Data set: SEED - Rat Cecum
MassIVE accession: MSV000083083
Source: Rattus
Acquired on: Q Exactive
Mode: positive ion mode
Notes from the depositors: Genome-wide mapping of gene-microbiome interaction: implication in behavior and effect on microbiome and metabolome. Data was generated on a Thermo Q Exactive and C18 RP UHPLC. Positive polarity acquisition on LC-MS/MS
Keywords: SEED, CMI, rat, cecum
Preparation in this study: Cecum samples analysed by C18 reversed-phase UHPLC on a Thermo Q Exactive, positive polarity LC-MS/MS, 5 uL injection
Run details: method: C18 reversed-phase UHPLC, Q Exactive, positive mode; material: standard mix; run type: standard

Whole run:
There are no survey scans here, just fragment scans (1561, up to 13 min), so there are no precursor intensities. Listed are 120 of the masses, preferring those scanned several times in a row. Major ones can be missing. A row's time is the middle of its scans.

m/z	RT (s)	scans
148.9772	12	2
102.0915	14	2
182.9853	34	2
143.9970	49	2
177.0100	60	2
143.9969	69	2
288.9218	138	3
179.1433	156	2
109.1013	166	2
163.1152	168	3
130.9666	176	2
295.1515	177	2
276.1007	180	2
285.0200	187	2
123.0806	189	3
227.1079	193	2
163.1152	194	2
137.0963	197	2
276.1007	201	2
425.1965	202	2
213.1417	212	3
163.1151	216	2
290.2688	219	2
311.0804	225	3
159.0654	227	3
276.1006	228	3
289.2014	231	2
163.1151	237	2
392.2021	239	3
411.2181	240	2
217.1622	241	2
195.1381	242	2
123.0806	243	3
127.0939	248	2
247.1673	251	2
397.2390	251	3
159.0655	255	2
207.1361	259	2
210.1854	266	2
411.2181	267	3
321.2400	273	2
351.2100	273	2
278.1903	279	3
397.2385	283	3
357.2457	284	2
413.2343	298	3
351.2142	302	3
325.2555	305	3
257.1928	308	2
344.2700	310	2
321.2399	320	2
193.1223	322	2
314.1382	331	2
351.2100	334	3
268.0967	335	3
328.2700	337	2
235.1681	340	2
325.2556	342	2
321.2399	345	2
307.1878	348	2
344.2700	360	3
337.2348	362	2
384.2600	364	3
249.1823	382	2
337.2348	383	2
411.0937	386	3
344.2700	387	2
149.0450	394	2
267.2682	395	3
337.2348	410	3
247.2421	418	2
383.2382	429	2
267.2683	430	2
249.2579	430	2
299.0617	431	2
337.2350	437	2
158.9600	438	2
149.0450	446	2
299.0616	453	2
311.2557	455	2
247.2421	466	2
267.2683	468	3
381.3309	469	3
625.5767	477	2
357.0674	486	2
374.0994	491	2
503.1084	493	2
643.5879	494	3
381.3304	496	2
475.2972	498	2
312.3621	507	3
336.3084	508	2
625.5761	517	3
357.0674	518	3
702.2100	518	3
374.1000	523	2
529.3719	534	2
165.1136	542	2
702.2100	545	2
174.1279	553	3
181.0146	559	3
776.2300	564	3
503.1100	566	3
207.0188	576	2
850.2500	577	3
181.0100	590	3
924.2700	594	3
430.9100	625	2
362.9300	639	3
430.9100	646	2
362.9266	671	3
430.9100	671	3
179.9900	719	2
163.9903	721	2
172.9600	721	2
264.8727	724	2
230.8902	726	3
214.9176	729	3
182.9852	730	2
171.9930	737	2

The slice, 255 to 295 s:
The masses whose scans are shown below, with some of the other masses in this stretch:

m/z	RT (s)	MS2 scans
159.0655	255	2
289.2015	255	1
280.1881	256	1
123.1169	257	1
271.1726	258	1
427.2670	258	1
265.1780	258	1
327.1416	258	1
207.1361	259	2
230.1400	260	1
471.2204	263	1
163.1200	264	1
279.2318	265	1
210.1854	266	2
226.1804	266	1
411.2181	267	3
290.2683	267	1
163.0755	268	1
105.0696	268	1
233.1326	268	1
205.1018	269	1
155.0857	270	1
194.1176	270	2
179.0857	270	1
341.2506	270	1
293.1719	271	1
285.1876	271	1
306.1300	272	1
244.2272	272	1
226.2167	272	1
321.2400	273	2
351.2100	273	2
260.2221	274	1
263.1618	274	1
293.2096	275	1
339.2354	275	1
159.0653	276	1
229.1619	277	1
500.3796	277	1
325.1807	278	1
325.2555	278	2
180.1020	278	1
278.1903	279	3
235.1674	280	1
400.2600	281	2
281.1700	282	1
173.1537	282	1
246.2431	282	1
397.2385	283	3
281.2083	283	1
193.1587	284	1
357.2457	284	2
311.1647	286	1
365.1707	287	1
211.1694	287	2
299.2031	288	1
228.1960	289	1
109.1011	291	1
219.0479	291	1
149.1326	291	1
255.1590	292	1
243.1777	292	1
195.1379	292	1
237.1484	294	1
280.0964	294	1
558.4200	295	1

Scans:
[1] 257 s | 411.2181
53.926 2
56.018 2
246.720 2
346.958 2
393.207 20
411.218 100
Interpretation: Ion formula probably C26H27N4O+. Confidence 0.50.
Fragment ions: 393.207: C26H25N4+ (H2O lost) | 411.218: C26H27N4O+ precursor

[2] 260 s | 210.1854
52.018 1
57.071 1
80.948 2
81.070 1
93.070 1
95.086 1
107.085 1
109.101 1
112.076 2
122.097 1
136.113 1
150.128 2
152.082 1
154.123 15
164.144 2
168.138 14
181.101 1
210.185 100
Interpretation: Ion formula C13H24NO+; adduct and structure open. Confidence 0.99.
Fragment ions: 52.018: C3H2N+ | 57.071: C4H9+ | 81.070: C6H9+ | 93.070: C7H9+ | 95.086: C7H11+ | 107.085: C8H11+ | 109.101: C8H13+ | 112.076: C6H10NO+ (C7H14 lost) | 122.097: C8H12N+ (C5H12O lost) | 136.113: C9H14N+ (C4H10O lost) | 150.128: C10H16N+ (C3H8O lost) | 154.123: C9H16NO+ (C4H8 lost) | 164.144: C11H18N+ (C2H6O lost) | 168.138: C10H18NO+ (C3H6 lost) | 210.185: C13H24NO+ precursor

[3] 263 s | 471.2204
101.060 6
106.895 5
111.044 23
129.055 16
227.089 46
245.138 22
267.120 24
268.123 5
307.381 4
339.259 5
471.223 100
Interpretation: Likely formula C21H36O10 ([M+Na]+, ion C21H36NaO10+). Confidence 0.96.
Fragment ions: 101.060: C5H9O2+ | 111.044: C6H7O2+ | 129.055: C6H9O3+ | 227.089: C9H16NaO5+ | 245.138: C12H21O5+ | 267.120: C12H20NaO5+ | 471.223: C21H36NaO10+ precursor

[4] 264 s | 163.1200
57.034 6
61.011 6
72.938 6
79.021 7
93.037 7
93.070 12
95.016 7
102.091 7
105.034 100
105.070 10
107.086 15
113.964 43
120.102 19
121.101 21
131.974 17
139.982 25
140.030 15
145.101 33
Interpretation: Fragments with one fitting formula: 120.102 C5H14NO2+, 102.091 C5H12NO+. Formula: undetermined. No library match.

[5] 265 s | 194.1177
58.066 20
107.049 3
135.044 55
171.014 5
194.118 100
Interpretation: Tentatively (4-carboxyphenyl)methyl-trimethylazanium, C[N+](C)(C)Cc1ccc(C(=O)O)cc1 (C11H16NO2, [M]+). Confidence 0.57.
Fragment ions: 58.066: C3H8N+ | 107.049: C7H7O+ (C4H9NO lost) | 135.044: C8H7O2+ (C3H9N lost) | 194.118: C11H16NO2+ precursor
Chance of each structure for C11H16NO2 [M]+: (4-carboxyphenyl)methyl-trimethylazanium, C[N+](C)(C)Cc1ccc(C(=O)O)cc1, p=0.57 | (3-carboxyphenyl)methyl-trimethylazanium, C[N+](C)(C)Cc1cccc(C(=O)O)c1, p=0.06 | not listed, p=0.37

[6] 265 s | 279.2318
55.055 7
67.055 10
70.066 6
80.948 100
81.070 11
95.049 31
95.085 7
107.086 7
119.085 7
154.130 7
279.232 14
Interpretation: Likely formula C18H30O2 ([M+H]+, ion C18H31O2+).

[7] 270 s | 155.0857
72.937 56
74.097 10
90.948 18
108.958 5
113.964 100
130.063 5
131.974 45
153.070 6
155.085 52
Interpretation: Ion formula probably C12H11+. Possibly formed in the source. Much of the strong signal is not assigned to this ion.

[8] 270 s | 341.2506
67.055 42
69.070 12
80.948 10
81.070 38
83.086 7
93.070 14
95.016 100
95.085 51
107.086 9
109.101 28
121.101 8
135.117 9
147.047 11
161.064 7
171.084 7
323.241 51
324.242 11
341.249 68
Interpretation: Neutral losses: H2O to 323.241. Tentative formulas, best first: C20H37O2S+ 0.55. Under C20H37O2S+: assigned product ions: 323.241 C20H35OS+, 171.084 C9H15OS+, 161.064 C7H13O2S+, 147.047 C6H11O2S+, 135.117 C10H15+, 121.101 C9H13+, 109.101 C8H13+, 107.086 C8H11+, 95.085 C7H11+, 95.016 C2H7O2S+, 93.070 C7H9+, 83.086 C6H11+, 81.070 C6H9+, 69.070 C5H9+, 67.055 C5H7+. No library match.

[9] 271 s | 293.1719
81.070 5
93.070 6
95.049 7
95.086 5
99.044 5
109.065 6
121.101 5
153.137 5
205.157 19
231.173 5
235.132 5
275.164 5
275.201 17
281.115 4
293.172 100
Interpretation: Ion formula probably C15H26NaO4+. The call may need more than this one scan. Confidence 0.73.
Fragment ions: 81.070: C6H9+ | 93.070: C7H9+ | 95.049: C6H7O+ | 95.086: C7H11+ | 99.044: C5H7O2+ | 109.065: C7H9O+ | 121.101: C9H13+ | 205.157: C12H22NaO+ (C3H4O3 lost) | 231.173: C14H24NaO+ (CH2O3 lost) | 293.172: C15H26NaO4+ precursor

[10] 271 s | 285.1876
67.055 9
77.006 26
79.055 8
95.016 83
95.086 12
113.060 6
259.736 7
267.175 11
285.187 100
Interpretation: Fragments with one fitting formula: 113.060 C6H9O2+, 95.086 C7H11+, 79.055 C6H7+, 67.055 C5H7+. Tentative formulas, best first: C16H29O2S+ 0.30. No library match.

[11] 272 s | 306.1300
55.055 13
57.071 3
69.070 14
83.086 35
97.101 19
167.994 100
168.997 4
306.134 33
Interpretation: Tentative formulas, best first: C12H24N3O2S2+ 0.53. If right, neutral C12H23N3O2S2, [M+H]+. Under C12H24N3O2S2+: assigned ions: 167.994 C7H6NS2+, 97.101 C7H13+, 83.086 C6H11+, 69.070 C5H9+, 55.055 C4H7+. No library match.

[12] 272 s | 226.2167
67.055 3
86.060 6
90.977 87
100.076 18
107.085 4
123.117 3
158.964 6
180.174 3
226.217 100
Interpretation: Ion formula C14H28NO+; adduct and structure open. This scan alone may not settle the call.

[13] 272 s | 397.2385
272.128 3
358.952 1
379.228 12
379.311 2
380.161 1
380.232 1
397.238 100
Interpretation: Neutral losses: H2O to 379.228. Tentative formulas, best first: C25H33O4+ 0.71. If right, neutral C25H32O4, [M+H]+. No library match.

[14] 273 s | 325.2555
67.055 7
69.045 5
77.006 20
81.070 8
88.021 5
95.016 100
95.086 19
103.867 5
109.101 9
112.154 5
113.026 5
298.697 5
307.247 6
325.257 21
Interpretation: Fragments with one fitting formula: 109.101 C8H13+, 95.086 C7H11+, 81.070 C6H9+, 69.045 C3H5N2+, 67.055 C5H7+. Formula: undetermined. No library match.

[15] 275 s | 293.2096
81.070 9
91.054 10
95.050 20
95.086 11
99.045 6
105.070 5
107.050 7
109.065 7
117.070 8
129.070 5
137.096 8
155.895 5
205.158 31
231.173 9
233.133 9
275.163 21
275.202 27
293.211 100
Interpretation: Ion formula probably C18H29O3+. This scan alone may not settle the call. Confidence 0.51.
Fragment ions: 81.070: C6H9+ | 91.054: C7H7+ | 95.050: C6H7O+ | 95.086: C7H11+ | 99.045: C5H7O2+ | 105.070: C8H9+ | 107.050: C7H7O+ | 109.065: C7H9O+ | 117.070: C9H9+ | 129.070: C10H9+ | 137.096: C9H13O+ | 275.202: C18H27O2+ (H2O lost) | 293.211: C18H29O3+ precursor

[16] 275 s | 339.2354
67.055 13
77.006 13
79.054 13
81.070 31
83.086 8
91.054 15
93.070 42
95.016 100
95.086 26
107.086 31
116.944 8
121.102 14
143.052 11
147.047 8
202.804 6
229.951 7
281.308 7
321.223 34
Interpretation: Fragments with one fitting formula: 121.102 C9H13+, 107.086 C8H11+, 95.086 C7H11+, 93.070 C7H9+, 91.054 C7H7+, 83.086 C6H11+, 81.070 C6H9+, 79.054 C6H7+, 67.055 C5H7+. Formula: undetermined. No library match.

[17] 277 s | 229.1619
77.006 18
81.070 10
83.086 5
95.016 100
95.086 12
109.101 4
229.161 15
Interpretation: Ion formula probably C13H25OS+. The call may need more than this one scan.

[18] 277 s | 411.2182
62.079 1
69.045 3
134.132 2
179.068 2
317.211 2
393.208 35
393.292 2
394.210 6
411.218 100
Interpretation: Ion formula probably C25H31O5+. Possibly formed in the source. Confidence 0.55.
Fragment ions: 393.208: C25H29O4+ (H2O lost) | 411.218: C25H31O5+ precursor

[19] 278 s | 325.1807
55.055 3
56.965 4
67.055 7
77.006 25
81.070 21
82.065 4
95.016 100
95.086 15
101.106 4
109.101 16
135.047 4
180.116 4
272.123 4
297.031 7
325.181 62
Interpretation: Fragments with one fitting formula: 109.101 C8H13+, 95.086 C7H11+, 81.070 C6H9+, 67.055 C5H7+. Formula: undetermined. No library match.

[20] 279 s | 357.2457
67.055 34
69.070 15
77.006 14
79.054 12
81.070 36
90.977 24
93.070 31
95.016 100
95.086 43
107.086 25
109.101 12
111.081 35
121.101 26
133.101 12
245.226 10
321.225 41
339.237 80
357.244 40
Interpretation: Neutral losses: 2 H2O to 321.225. Tentative formulas, best first: C20H37O3S+ 0.70. Under C20H37O3S+: assigned product ions: 339.237 C20H35O2S+, 321.225 C20H33OS+, 245.226 C18H29+, 133.101 C10H13+, 121.101 C9H13+, 111.081 C7H11O+, 109.101 C8H13+, 107.086 C8H11+, 95.086 C7H11+, 95.016 C2H7O2S+, 93.070 C7H9+, 81.070 C6H9+, 79.054 C6H7+, 77.006 C2H5OS+, 69.070 C5H9+, 67.055 C5H7+. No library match.

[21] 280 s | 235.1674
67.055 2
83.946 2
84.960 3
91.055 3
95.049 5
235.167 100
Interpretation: Ion formula probably C13H24NaO2+. Confidence 0.51.
Fragment ions: 67.055: C5H7+ | 91.055: C7H7+ | 95.049: C6H7O+ | 235.167: C13H24NaO2+ precursor
Chance of each structure for C13H24O2 [M+Na]+: 1,1-Diethoxy-2,6-nonadiene, CCC=CCCC=CC(OCC)OCC, p=0.26 | not listed, p=0.74

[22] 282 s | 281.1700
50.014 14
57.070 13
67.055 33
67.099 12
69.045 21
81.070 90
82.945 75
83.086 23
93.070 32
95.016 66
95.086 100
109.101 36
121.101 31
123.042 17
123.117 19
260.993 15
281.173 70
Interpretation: Fragments with one fitting formula: 121.101 C9H13+, 109.101 C8H13+, 95.086 C7H11+, 93.070 C7H9+, 83.086 C6H11+, 81.070 C6H9+, 69.045 C3H5N2+, 67.055 C5H7+, 57.070 C4H9+. Formula: undetermined. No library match.

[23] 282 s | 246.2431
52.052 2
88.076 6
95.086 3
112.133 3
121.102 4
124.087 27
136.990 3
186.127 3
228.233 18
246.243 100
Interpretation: Ion formula C14H32NO2+; adduct and structure open.

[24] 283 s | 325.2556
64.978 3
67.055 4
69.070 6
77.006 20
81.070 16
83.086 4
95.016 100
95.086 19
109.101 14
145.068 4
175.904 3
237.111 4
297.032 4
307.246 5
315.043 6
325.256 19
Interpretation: Fragments with one fitting formula: 109.101 C8H13+, 95.086 C7H11+, 81.070 C6H9+, 69.070 C5H9+. Formula: undetermined. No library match.

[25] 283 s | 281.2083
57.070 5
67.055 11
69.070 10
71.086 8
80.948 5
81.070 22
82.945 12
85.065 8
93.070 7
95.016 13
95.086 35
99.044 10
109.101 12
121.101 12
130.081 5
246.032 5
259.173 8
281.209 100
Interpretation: Fragments with one fitting formula: 85.065 C5H9O+, 81.070 C6H9+, 71.086 C5H11+, 69.070 C5H9+, 67.055 C5H7+, 57.070 C4H9+. Formula: undetermined. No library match.

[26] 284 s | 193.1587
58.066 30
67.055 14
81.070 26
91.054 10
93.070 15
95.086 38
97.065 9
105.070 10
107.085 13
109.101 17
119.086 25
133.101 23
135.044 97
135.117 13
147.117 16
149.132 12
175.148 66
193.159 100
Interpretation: Ion formula C13H21O+; adduct and structure open. Confidence 1.00.
Fragment ions: 67.055: C5H7+ | 81.070: C6H9+ | 91.054: C7H7+ | 93.070: C7H9+ | 95.086: C7H11+ (C6H10O lost) | 97.065: C6H9O+ (C7H12 lost) | 105.070: C8H9+ (C5H12O lost) | 107.085: C8H11+ (C5H10O lost) | 109.101: C8H13+ (C5H8O lost) | 119.086: C9H11+ (C4H10O lost) | 133.101: C10H13+ (C3H8O lost) | 135.117: C10H15+ (C3H6O lost) | 147.117: C11H15+ (C2H6O lost) | 149.132: C11H17+ (C2H4O lost) | 175.148: C13H19+ (H2O lost) | 193.159: C13H21O+ precursor

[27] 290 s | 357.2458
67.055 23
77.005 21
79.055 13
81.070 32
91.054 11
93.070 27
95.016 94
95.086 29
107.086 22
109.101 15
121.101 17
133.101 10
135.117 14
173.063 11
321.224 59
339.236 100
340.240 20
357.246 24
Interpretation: Neutral losses: H2O to 339.236, 2 H2O to 321.224. Tentative formulas, best first: C20H37O3S+ 0.80. Under C20H37O3S+: assigned ions: 339.236 C20H35O2S+, 321.224 C20H33OS+, 173.063 C8H13O2S+, 135.117 C10H15+, 133.101 C10H13+, 121.101 C9H13+, 109.101 C8H13+, 107.086 C8H11+, 95.086 C7H11+, 95.016 C2H7O2S+, 93.070 C7H9+, 91.054 C7H7+, 81.070 C6H9+, 79.055 C6H7+, 77.005 C2H5OS+, 67.055 C5H7+. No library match. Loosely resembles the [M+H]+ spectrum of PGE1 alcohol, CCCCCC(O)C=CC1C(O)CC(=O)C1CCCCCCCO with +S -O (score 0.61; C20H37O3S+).

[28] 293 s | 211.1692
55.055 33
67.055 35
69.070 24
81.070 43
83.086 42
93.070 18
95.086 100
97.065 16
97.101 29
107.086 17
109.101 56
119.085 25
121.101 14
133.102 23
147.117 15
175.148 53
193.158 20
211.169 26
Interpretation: Probably FA 13:1;O, C13H24O3, as [M+H-H2O]+. Confidence 0.74.
Fragment ions: 55.055: C4H7+ | 67.055: C5H7+ | 69.070: C5H9+ | 81.070: C6H9+ | 83.086: C6H11+ | 93.070: C7H9+ | 95.086: C7H11+ | 97.065: C6H9O+ | 97.101: C7H13+ | 107.086: C8H11+ | 109.101: C8H13+ | 121.101: C9H13+ (C4H10O2 lost) | 133.102: C10H13+ | 147.117: C11H15+ | 175.148: C13H19+ (2 H2O lost) | 193.158: C13H21O+ (H2O lost) | 211.169: C13H23O2+ precursor

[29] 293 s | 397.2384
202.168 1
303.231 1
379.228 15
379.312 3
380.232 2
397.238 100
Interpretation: Neutral losses: H2O to 379.228. Tentative formulas, best first: C25H33O4+ 0.89. If right, neutral C25H32O4, [M+H]+. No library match.

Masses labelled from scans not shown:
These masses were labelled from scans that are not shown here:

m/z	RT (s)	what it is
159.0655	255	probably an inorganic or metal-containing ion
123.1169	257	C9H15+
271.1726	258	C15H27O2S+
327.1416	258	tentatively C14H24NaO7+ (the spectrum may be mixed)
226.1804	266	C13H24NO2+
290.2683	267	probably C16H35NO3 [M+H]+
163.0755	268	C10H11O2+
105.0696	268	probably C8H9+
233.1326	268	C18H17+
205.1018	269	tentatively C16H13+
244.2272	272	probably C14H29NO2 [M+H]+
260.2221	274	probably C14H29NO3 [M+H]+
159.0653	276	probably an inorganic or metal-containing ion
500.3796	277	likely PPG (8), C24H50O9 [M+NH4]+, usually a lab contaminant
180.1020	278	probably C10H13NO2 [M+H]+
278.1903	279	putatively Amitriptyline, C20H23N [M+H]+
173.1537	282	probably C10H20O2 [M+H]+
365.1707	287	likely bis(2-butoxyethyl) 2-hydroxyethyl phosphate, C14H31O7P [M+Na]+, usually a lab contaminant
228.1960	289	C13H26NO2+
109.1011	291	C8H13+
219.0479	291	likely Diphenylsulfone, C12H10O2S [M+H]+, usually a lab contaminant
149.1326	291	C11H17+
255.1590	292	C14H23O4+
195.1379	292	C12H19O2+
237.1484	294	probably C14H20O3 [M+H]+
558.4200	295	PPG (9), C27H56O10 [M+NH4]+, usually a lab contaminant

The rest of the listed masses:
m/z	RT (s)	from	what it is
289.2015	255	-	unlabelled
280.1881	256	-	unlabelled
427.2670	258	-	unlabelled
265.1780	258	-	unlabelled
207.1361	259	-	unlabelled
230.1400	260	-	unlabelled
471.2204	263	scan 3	probably C21H36O10 [M+Na]+
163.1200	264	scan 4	unlabelled
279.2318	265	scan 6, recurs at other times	probably C18H30O2 [M+H]+ (perhaps background, or a peak's tail)
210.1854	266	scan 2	C13H24NO+
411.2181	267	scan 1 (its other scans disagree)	tentatively C26H27N4O+
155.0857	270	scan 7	tentatively C12H11+ (the spectrum may be mixed)
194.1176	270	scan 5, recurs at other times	tentatively (4-carboxyphenyl)methyl-trimethylazanium, C11H16NO2 [M]+, usually a lab contaminant (perhaps background, or a peak's tail)
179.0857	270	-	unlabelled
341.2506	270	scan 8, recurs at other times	unlabelled (perhaps background, or a peak's tail)
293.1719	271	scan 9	tentatively C15H26NaO4+
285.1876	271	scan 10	unlabelled
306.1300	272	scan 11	unlabelled
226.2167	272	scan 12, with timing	probably [M+H-H2O]+ of the molecule that gives 244.2272 (C14H29NO2)
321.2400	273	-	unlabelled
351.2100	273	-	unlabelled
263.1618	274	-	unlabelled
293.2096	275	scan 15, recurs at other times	tentatively C18H29O3+ (perhaps background, or a peak's tail)
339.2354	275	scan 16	unlabelled
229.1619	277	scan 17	tentatively C13H25OS+
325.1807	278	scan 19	unlabelled
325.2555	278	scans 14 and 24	unlabelled
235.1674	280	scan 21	tentatively C13H24NaO2+
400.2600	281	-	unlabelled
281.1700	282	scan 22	unlabelled
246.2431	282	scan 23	probably C14H32NO2+
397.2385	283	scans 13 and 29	unlabelled
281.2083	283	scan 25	unlabelled
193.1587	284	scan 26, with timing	probably [M+H-2H2O]+ of the molecule that gives 211.1694 (likely FA 13:1;O)
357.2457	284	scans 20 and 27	unlabelled
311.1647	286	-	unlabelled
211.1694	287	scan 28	likely FA 13:1;O, C13H24O3 [M+H-H2O]+
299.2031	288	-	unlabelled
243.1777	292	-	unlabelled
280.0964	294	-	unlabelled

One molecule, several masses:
- At 272 s, 2 masses probably come from one molecule, C14H29NO2: 244.2272 [M+H]+ and 226.2167 [M+H-H2O]+.
- At 287 s, 2 masses probably come from one molecule, likely FA 13:1;O (C13H24O3): 211.1694 [M+H-H2O]+ and 193.1587 [M+H-2H2O]+.